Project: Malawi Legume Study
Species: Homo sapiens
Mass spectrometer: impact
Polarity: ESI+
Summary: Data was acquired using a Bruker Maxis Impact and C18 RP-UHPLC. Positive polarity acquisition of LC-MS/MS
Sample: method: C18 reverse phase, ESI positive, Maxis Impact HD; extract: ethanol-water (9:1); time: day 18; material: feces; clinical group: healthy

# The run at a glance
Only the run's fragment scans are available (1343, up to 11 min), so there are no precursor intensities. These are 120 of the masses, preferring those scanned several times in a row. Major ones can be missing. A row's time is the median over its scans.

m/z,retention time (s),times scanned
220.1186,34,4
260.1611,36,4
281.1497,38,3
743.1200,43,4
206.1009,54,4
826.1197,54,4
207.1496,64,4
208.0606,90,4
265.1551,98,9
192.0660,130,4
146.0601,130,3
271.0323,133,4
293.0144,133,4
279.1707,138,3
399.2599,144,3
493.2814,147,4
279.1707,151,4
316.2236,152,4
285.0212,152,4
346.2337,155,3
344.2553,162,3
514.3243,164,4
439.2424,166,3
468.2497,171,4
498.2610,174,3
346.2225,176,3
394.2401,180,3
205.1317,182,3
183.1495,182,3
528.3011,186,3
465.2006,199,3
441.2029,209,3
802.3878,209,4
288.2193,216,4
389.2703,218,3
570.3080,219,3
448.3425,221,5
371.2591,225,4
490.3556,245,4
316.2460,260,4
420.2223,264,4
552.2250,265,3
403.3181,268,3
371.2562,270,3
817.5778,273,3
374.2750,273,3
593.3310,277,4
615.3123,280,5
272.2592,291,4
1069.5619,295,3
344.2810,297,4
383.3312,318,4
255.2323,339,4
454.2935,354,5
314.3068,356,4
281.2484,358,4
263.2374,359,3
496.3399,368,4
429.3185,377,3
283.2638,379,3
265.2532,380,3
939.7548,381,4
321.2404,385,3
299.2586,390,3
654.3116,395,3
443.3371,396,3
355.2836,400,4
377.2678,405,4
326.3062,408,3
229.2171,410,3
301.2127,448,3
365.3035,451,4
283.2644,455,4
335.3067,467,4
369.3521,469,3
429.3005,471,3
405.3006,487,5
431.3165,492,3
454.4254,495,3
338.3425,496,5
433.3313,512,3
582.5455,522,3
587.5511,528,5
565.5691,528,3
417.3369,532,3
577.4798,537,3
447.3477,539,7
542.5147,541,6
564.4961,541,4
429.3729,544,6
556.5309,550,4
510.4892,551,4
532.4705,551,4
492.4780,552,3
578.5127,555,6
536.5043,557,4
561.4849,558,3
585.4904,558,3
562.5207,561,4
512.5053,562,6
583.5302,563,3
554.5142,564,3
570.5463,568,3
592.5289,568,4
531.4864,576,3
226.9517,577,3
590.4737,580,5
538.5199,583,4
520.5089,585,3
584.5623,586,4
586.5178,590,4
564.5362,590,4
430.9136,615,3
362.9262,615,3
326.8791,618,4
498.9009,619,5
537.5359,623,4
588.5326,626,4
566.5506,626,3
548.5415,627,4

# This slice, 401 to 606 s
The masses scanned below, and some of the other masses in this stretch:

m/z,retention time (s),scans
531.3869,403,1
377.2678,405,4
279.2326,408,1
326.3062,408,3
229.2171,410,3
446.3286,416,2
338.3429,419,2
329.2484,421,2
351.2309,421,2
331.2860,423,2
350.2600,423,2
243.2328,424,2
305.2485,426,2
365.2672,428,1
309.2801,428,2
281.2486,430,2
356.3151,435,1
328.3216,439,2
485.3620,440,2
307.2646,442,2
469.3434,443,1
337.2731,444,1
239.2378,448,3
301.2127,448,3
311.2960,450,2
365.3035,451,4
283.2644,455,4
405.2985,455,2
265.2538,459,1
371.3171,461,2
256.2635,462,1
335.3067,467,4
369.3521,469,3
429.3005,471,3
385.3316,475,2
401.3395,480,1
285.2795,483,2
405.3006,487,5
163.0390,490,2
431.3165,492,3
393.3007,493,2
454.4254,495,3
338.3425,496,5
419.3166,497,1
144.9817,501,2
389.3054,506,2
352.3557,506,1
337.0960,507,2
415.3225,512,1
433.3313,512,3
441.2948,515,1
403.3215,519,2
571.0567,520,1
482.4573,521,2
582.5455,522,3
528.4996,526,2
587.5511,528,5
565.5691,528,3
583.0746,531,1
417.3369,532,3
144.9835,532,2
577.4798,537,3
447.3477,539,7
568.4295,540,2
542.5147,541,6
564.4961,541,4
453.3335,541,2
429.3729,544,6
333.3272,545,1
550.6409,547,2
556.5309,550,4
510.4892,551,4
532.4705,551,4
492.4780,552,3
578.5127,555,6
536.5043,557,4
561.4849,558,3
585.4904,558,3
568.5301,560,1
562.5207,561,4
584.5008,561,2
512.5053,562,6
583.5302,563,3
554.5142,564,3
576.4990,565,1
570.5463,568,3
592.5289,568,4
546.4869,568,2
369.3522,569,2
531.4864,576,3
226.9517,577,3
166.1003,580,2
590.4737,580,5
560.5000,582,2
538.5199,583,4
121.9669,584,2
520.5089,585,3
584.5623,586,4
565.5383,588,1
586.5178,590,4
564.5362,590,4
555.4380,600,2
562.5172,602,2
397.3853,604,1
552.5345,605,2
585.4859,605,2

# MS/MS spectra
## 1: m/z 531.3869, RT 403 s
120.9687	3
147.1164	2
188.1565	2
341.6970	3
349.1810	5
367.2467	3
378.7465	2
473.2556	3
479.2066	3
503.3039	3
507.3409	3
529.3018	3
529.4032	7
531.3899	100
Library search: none. No confident formula. Low-mass fragments fit 147.1164 C11H15+.

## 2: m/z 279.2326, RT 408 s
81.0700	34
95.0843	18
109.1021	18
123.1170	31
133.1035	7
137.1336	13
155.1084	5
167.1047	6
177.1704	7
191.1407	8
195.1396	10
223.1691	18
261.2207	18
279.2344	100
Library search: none. Tentative formulas, best first: C18H31O2+, score 0.90. Under C18H31O2+: fragment formulas: 261.2207 C18H29O+, 223.1691 C14H23O2+, 123.1170 C9H15+, 109.1021 C8H13+, 81.0700 C6H9+. Precursor loses H2O to 261.2207, C4H8 to 223.1691.

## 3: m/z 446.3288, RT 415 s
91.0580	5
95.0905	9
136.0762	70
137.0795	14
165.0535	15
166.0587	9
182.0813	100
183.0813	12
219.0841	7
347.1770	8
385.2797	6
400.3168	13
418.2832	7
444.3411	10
Ion formula C27H44NO4+; adduct and structure open. Likely class: Carboxylic acids and derivatives. This scan alone may not settle the call.
Peak formulas, by exact mass:
  183.0813 C13H11O+
  182.0813 C9H12NO3+
  165.0535 C9H9O3+
  136.0762 C8H10NO+

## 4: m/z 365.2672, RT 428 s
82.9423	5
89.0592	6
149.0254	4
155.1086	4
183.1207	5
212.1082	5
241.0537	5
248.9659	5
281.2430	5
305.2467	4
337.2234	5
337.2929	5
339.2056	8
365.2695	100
Best ion formula, uncertain: C22H37O4+. This scan alone may not settle the call.

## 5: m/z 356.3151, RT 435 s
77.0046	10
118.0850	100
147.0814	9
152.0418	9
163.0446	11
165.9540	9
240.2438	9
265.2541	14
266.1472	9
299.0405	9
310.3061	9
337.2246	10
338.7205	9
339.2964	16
Best ion formula, uncertain: C21H42NO3+.

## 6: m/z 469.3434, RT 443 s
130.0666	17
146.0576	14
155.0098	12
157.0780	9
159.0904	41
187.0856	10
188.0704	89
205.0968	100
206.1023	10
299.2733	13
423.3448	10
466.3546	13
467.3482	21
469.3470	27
Probably FA 18:1 amide of tryptophan, C29H44N2O3, as [M+H]+.
Peak formulas, by exact mass:
  469.3470 precursor
  299.2733 C22H35+
  205.0968 C11H13N2O2+
  188.0704 C11H10NO2+
  187.0856 C11H11N2O+

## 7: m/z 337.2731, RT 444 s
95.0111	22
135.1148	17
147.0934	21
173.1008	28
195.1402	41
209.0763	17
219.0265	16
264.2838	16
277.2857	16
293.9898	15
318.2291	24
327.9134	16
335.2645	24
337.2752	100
Best ion formula, uncertain: C21H37O3+. This scan alone may not settle the call.

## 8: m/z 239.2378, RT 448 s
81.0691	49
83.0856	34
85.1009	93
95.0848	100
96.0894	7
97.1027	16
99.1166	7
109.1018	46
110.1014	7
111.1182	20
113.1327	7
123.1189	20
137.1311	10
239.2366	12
Ion formula C16H31O+; adduct and structure open. Likely class: Fatty Acyls.
Peak formulas, by exact mass:
  239.2366 precursor
  113.1327 C8H17+
  109.1018 C8H13+
  99.1166 C7H15+
  95.0848 C7H11+
  85.1009 C6H13+
  83.0856 C6H11+
  81.0691 C6H9+

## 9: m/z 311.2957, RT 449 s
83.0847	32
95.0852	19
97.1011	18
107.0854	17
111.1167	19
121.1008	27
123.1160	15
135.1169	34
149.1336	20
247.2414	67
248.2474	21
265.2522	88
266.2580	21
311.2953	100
Likely formula C20H38O2 ([M+H]+, ion C20H39O2+). Likely class: Fatty Acyls.
Peak formulas, by exact mass:
  311.2953 precursor
  265.2522 C18H33O+ loss of C2H6O
  247.2414 C18H31+
  135.1169 C10H15+
  123.1160 C9H15+
  121.1008 C9H13+
  111.1167 C8H15+
  107.0854 C8H11+
  97.1011 C7H13+
  95.0852 C7H11+
  83.0847 C6H11+

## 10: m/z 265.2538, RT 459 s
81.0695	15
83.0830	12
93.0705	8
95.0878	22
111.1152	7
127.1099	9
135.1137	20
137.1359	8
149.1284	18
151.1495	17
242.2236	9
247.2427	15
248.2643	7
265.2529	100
Ion formula C18H33O+; adduct and structure open.

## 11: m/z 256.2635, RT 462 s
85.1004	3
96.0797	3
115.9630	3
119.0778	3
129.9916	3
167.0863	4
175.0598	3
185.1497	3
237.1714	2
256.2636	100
Best ion formula, uncertain: C16H34NO+. This scan alone may not settle the call.

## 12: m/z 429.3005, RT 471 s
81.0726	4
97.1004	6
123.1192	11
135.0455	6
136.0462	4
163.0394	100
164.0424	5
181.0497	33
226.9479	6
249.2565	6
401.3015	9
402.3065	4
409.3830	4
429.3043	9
Ion formula C27H41O4+; adduct and structure open.
Peak formulas, by exact mass:
  249.2565 C18H33+
  181.0497 C9H9O4+
  163.0394 C9H7O3+
  97.1004 C7H13+

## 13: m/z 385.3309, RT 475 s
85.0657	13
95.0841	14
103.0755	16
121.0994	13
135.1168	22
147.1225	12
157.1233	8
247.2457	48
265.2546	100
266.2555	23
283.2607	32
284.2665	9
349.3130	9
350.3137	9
Ion formula C23H45O4+; adduct and structure open. This scan alone may not settle the call.

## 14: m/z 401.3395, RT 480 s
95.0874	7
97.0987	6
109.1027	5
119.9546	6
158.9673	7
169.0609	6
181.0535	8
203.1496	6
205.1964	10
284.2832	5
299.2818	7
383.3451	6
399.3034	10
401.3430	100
Best ion formula, uncertain: C27H45O2+. This scan alone may not settle the call.

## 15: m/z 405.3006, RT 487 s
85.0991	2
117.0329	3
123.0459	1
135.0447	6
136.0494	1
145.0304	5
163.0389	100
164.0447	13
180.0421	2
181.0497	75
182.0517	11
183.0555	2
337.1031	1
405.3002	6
[M+H]+ of C25H40O4; a weak lead is hexadecyl 3-(3,4-dihydroxyphenyl)prop-2-enoate, CCCCCCCCCCCCCCCCOC(=O)C=Cc1ccc(O)c(O)c1 or something close to it.
Peak formulas, by exact mass:
  405.3002 precursor
  181.0497 C9H9O4+
  163.0389 C9H7O3+
  135.0447 C8H7O2+

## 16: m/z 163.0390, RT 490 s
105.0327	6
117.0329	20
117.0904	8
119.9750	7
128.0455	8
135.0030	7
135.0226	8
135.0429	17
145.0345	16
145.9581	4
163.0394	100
Likely formula C9H6O3 ([M+H]+, ion C9H7O3+).

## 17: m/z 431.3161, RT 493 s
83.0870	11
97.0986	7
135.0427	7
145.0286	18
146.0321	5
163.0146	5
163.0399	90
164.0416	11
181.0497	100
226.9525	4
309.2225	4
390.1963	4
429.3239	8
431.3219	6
[M+H]+ of C27H42O4; a weak lead is CCCCCCCCC=CCCCCCCCCOC(=O)C=Cc1ccc(O)c(O)c1 or something close to it.
Peak formulas, by exact mass:
  181.0497 C9H9O4+
  163.0399 C9H7O3+
  145.0286 C9H5O2+

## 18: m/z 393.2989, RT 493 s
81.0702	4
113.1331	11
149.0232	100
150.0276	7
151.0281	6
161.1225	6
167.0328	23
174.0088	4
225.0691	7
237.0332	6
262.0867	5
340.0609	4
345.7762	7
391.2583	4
Likely formula C22H42O4 ([M+Na]+, ion C22H42NaO4+).

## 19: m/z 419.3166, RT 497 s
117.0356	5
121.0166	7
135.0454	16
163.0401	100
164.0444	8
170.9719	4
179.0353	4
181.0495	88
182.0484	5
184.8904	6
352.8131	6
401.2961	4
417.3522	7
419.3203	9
Best ion formula, uncertain: C26H43O4+. This scan alone may not settle the call.

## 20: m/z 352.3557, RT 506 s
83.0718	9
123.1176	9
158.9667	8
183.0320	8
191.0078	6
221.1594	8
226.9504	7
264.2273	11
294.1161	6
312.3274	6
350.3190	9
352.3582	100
Best ion formula, uncertain: C23H46NO+. This scan alone may not settle the call.

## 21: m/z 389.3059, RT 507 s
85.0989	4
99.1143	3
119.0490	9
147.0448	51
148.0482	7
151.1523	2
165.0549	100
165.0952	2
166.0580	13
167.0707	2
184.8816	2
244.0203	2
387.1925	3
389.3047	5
[M+H]+ of C25H40O3; a weak lead is Hexadecyl 3-(4-hydroxyphenyl)prop-2-enoate, CCCCCCCCCCCCCCCCOC(=O)C=Cc1ccc(O)cc1 or something close to it.
Peak formulas, by exact mass:
  389.3047 precursor
  165.0549 C9H9O3+
  147.0448 C9H7O2+
  119.0490 C8H7O+

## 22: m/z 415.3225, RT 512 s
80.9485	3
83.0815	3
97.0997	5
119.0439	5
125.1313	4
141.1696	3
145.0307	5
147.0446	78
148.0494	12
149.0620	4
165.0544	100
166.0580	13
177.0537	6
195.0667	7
Best ion formula, uncertain: C27H43O3+. This scan alone may not settle the call.
Peak formulas, by exact mass:
  177.0537 C10H9O3+
  165.0544 C9H9O3+
  147.0446 C9H7O2+
  125.1313 C9H17+

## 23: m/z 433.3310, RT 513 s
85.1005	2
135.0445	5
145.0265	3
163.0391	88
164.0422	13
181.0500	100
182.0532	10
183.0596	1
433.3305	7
Likely formula C27H44O4 ([M+H]+, ion C27H45O4+). Likely class: Cinnamic acids and derivatives.
Chance of each structure for C27H44O4 [M+H]+:
  octadecyl (E)-3-(3,4-dihydroxyphenyl)prop-2-enoate, CCCCCCCCCCCCCCCCCCOC(=O)C=Cc1ccc(O)c(O)c1 (0.48)
  not listed (0.52)
Peak formulas, by exact mass:
  433.3305 precursor
  181.0500 C9H9O4+
  163.0391 C9H7O3+
  135.0445 C8H7O2+

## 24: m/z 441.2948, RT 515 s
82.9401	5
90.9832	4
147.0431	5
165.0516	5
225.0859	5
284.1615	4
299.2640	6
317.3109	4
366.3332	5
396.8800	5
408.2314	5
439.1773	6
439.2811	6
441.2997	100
Best ion formula, uncertain: C26H42NaO4+. Another ion of the same compound would help confirm this.

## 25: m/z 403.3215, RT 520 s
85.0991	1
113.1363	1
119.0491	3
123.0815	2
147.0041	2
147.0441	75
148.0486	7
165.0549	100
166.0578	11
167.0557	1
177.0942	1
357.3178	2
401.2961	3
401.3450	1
Likely formula C26H42O3 ([M+H]+, ion C26H43O3+). Likely class: Cinnamic acids and derivatives.
Chance of each structure for C26H42O3 [M+H]+:
  CCCCCCCCCCCCCCCCCOC(=O)C=Cc1ccc(O)cc1 (in silico) (0.17)
  3-(4-heptadecan-9-yloxyphenyl)prop-2-enoic acid, CCCCCCCCC(CCCCCCCC)Oc1ccc(C=CC(=O)O)cc1 (0.07)
  3-[4-(3-hexylundecoxy)phenyl]prop-2-enoic acid, CCCCCCCCC(CCCCCC)CCOc1ccc(C=CC(=O)O)cc1 (0.03)
  not listed (0.73)
Peak formulas, by exact mass:
  165.0549 C9H9O3+
  147.0441 C9H7O2+

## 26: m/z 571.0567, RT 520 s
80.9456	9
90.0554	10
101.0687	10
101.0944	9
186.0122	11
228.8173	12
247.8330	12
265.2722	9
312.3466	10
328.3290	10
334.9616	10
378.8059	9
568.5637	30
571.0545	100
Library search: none. No confident formula. Low-mass fragments fit 90.0554 C3H8NO2+.

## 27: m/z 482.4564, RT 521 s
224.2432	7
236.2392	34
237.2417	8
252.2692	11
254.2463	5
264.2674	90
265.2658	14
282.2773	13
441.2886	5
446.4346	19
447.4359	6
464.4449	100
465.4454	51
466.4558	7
[M+H]+ of Cer 30:1;O2, C30H59NO3 (rule-based lipid annotation).
Peak formulas, by exact mass:
  464.4449 C30H58NO2+ loss of H2O
  446.4346 C30H56NO+ loss of 2 H2O
  282.2773 C18H36NO+
  264.2674 C18H34N+
  254.2463 C16H32NO+
  252.2692 C17H34N+

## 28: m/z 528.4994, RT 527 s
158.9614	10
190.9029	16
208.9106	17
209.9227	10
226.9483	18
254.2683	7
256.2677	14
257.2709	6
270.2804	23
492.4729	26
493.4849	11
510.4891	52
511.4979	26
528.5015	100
Ion formula C32H66NO4+; adduct and structure open.

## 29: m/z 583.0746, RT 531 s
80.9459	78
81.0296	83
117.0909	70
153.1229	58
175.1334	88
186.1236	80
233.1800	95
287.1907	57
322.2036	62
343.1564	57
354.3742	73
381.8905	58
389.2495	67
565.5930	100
Likely inorganic or metal-containing ion. This scan alone may not settle the call.

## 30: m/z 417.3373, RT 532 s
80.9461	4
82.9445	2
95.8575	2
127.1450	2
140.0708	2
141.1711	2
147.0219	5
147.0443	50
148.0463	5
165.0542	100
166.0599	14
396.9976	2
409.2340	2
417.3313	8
Best ion formula, uncertain: C27H45O3+. This scan alone may not settle the call.
Chance of each structure for C27H44O3 [M+H]+:
  3-(4-octadecoxyphenyl)prop-2-enoic acid, CCCCCCCCCCCCCCCCCCOc1ccc(C=CC(=O)O)cc1 (0.11)
  Octadecyl cis-p-coumarate, CCCCCCCCCCCCCCCCCCOC(=O)C=Cc1ccc(O)cc1 (0.05)
  not listed (0.84)
Peak formulas, by exact mass:
  417.3313 precursor
  165.0542 C9H9O3+
  147.0443 C9H7O2+

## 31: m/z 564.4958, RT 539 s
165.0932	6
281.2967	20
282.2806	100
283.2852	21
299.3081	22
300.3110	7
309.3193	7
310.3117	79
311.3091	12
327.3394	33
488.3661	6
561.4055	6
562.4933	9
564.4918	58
Tentatively the lipid Cer 33:0;O3 (C33H67NO4, [M+Na]+). Another ion of the same compound would help confirm this.
Peak formulas, by exact mass:
  564.4918 precursor
  310.3117 C20H40NO+
  282.2806 C18H36NO+

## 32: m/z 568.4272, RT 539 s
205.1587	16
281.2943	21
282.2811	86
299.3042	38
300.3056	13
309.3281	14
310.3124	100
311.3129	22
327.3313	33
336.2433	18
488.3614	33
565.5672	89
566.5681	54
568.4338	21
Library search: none. No confident formula.

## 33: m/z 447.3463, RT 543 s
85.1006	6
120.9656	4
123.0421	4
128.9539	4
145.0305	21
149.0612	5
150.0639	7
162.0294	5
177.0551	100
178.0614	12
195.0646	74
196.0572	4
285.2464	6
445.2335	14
[M+H]+ of C28H46O4; a weak lead is octadecyl (E)-3-(4-hydroxy-3-methoxyphenyl)prop-2-enoate, CCCCCCCCCCCCCCCCCCOC(=O)C=Cc1ccc(O)c(OC)c1 or something close to it.
Peak formulas, by exact mass:
  195.0646 C10H11O4+
  177.0551 C10H9O3+
  85.1006 C6H13+

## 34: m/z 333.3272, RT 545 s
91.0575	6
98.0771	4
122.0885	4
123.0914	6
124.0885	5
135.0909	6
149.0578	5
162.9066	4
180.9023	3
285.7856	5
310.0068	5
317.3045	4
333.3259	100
Best ion formula, uncertain: C22H41N2+.

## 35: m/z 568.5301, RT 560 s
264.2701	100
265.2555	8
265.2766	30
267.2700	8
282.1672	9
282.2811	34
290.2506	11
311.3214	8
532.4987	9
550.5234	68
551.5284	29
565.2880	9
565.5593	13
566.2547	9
Likely formula C35H69NO4 ([M+H]+, ion C35H70NO4+). This scan alone may not settle the call.
Chance of each structure for C35H69NO4 [M+H]+:
  CCCCCCCCCCCCCC=CC(O)C(CO)NC(=O)CCCCCCCCCCCCCCCOC (0.28)
  not listed (0.72)
Peak formulas, by exact mass:
  264.2701 C18H34N+

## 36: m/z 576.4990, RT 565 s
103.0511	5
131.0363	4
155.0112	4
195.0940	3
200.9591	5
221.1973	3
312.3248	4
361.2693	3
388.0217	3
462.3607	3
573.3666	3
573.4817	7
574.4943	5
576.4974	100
Best ion formula, uncertain: C34H67NNaO4+. Another ion of the same compound would help confirm this.

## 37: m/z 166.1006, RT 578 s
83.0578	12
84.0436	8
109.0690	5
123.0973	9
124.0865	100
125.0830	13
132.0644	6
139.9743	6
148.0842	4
Likely formula C8H11N3O ([M+H]+, ion C8H12N3O+).
Chance of each structure for C8H11N3O [M+H]+:
  CC(=O)Nc1ccc(C)c(N)n1 (in silico) (0.08)
  N-(2,4-diaminophenyl)acetamide, CC(=O)Nc1ccc(N)cc1N (0.08)
  CC(=O)Nc1nc(N)ccc1C (in silico) (0.04)
  CC(=O)Nc1cc(C)cc(N)n1 (in silico) (0.04)
  not listed (0.76)
Peak formulas, by exact mass:
  124.0865 C6H10N3+ loss of C2H2O
  84.0436 C4H6NO+ loss of C4H6N2

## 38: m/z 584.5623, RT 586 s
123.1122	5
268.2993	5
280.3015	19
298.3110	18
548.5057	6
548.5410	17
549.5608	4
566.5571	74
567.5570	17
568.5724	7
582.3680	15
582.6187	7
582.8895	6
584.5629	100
Likely formula C36H73NO4 ([M+H]+, ion C36H74NO4+).

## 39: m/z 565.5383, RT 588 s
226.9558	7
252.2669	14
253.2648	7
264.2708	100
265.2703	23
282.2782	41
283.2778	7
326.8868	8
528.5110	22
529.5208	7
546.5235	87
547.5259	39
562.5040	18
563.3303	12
Ion formula C36H70NO3+; adduct and structure open. The selected precursor is its M+1 isotope peak.

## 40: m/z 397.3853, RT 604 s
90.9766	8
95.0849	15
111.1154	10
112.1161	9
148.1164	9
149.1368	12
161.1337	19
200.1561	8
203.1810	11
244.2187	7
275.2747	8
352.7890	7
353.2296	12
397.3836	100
Best ion formula, uncertain: C29H49+. This scan alone may not settle the call.

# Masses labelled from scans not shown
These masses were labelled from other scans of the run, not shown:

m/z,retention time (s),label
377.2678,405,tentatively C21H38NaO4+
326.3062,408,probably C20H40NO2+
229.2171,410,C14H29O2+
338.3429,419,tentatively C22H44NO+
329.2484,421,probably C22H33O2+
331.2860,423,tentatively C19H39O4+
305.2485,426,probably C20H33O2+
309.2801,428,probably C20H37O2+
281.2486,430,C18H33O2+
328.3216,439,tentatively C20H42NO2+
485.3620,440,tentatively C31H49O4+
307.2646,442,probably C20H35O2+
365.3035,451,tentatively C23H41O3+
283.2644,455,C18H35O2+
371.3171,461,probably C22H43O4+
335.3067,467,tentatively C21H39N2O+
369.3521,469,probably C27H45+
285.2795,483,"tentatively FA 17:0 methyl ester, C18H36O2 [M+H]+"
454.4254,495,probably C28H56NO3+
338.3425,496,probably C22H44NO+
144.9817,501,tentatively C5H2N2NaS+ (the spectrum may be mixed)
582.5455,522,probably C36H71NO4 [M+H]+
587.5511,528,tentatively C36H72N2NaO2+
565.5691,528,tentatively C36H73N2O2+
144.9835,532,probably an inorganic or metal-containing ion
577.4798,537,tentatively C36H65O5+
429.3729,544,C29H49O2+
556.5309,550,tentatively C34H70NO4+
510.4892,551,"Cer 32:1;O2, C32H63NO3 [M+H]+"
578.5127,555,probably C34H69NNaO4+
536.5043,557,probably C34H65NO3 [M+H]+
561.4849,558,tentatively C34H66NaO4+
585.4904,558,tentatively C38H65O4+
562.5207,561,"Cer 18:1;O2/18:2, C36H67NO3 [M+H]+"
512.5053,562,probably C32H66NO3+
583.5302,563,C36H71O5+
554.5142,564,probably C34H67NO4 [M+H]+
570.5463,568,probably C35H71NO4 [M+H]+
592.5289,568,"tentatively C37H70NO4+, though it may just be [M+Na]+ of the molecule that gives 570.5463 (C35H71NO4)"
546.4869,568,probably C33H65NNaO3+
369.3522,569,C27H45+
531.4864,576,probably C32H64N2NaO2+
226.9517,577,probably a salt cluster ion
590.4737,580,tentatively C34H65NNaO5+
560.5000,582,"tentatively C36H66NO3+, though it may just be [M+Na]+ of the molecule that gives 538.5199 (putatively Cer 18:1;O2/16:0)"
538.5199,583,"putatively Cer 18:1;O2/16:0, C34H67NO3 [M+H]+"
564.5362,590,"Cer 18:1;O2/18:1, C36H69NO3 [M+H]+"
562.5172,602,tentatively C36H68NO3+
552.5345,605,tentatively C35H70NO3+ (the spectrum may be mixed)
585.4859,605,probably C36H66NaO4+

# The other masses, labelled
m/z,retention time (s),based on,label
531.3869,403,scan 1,unknown
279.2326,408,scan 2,unknown
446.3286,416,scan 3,probably C27H44NO4+
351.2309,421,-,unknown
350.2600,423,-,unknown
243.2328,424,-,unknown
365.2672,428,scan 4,tentatively C22H37O4+
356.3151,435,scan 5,tentatively C21H42NO3+
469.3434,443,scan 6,"likely FA 18:1 amide of tryptophan, C29H44N2O3 [M+H]+"
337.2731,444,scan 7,tentatively C21H37O3+
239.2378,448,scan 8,C16H31O+
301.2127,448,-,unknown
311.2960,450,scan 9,probably C20H38O2 [M+H]+
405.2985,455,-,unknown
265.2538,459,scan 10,probably C18H33O+
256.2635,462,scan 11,tentatively C16H34NO+
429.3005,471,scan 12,C27H41O4+
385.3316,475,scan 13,probably C23H45O4+
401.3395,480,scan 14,tentatively C27H45O2+
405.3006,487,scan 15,"tentatively hexadecyl 3-(3,4-dihydroxyphenyl)prop-2-enoate or an isomer, C25H40O4 [M+H]+"
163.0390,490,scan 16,probably C9H6O3 [M+H]+
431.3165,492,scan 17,"tentatively CCCCCCCCC=CCCCCCCCCOC(=O)C=Cc1ccc(O)c(O)c1 or an isomer, C27H42O4 [M+H]+"
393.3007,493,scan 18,probably C22H42O4 [M+Na]+
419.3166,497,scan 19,tentatively C26H43O4+
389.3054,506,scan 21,"tentatively Hexadecyl 3-(4-hydroxyphenyl)prop-2-enoate or an isomer, C25H40O3 [M+H]+"
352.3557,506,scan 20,tentatively C23H46NO+
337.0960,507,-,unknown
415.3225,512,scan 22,tentatively C27H43O3+
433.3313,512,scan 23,probably C27H44O4 [M+H]+
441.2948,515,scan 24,tentatively C26H42NaO4+
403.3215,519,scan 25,probably C26H42O3 [M+H]+
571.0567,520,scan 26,unknown
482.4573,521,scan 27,"Cer 30:1;O2, C30H59NO3 [M+H]+"
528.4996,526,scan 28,probably C32H66NO4+
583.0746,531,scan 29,probably an inorganic or metal-containing ion
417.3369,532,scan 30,tentatively C27H45O3+
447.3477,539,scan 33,"tentatively octadecyl (E)-3-(4-hydroxy-3-methoxyphenyl)prop-2-enoate or an isomer, C28H46O4 [M+H]+"
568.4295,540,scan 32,unknown
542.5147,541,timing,probably [M+H]+ of the molecule that gives 564.4961 (tentatively Cer 33:0;O3)
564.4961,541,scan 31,"tentatively Cer 33:0;O3, C33H67NO4 [M+Na]+"
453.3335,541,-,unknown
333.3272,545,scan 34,tentatively C22H41N2+
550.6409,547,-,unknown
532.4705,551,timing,probably [M+Na]+ of the molecule that gives 510.4892 (Cer 32:1;O2)
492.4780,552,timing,probably [M+H-H2O]+ of the molecule that gives 510.4892 (Cer 32:1;O2)
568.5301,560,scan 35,probably C35H69NO4 [M+H]+
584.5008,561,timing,probably [M+Na]+ of the molecule that gives 562.5207 (Cer 18:1;O2/18:2)
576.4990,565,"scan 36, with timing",probably [M+Na]+ of the molecule that gives 554.5142 (C34H67NO4)
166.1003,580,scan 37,probably C8H11N3O [M+H]+
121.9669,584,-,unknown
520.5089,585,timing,probably [M+H-H2O]+ of the molecule that gives 538.5199 (putatively Cer 18:1;O2/16:0)
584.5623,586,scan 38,probably C36H73NO4 [M+H]+
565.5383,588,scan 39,perhaps an isotope peak of C36H70NO3+
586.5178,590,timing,probably [M+Na]+ of the molecule that gives 564.5362 (Cer 18:1;O2/18:1)
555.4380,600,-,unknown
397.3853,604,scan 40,tentatively C29H49+

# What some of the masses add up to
- At 541 s, 2 masses probably come from one molecule, tentatively Cer 33:0;O3 (C33H67NO4): 564.4961 [M+Na]+ and 542.5147 [M+H]+.
- At 551 s, 3 masses probably come from one molecule, Cer 32:1;O2 (C32H63NO3): 510.4892 [M+H]+, 532.4705 [M+Na]+ and 492.4780 [M+H-H2O]+.
- At 561 s, 2 masses probably come from one molecule, Cer 18:1;O2/18:2 (C36H67NO3): 562.5207 [M+H]+ and 584.5008 [M+Na]+.
- At 564 s, 2 masses probably come from one molecule, C34H67NO4: 554.5142 [M+H]+ and 576.4990 [M+Na]+.
- At 583 s, 2 masses probably come from one molecule, putatively Cer 18:1;O2/16:0 (C34H67NO3): 538.5199 [M+H]+ and 520.5089 [M+H-H2O]+.
- At 590 s, 2 masses probably come from one molecule, Cer 18:1;O2/18:1 (C36H69NO3): 564.5362 [M+H]+ and 586.5178 [M+Na]+.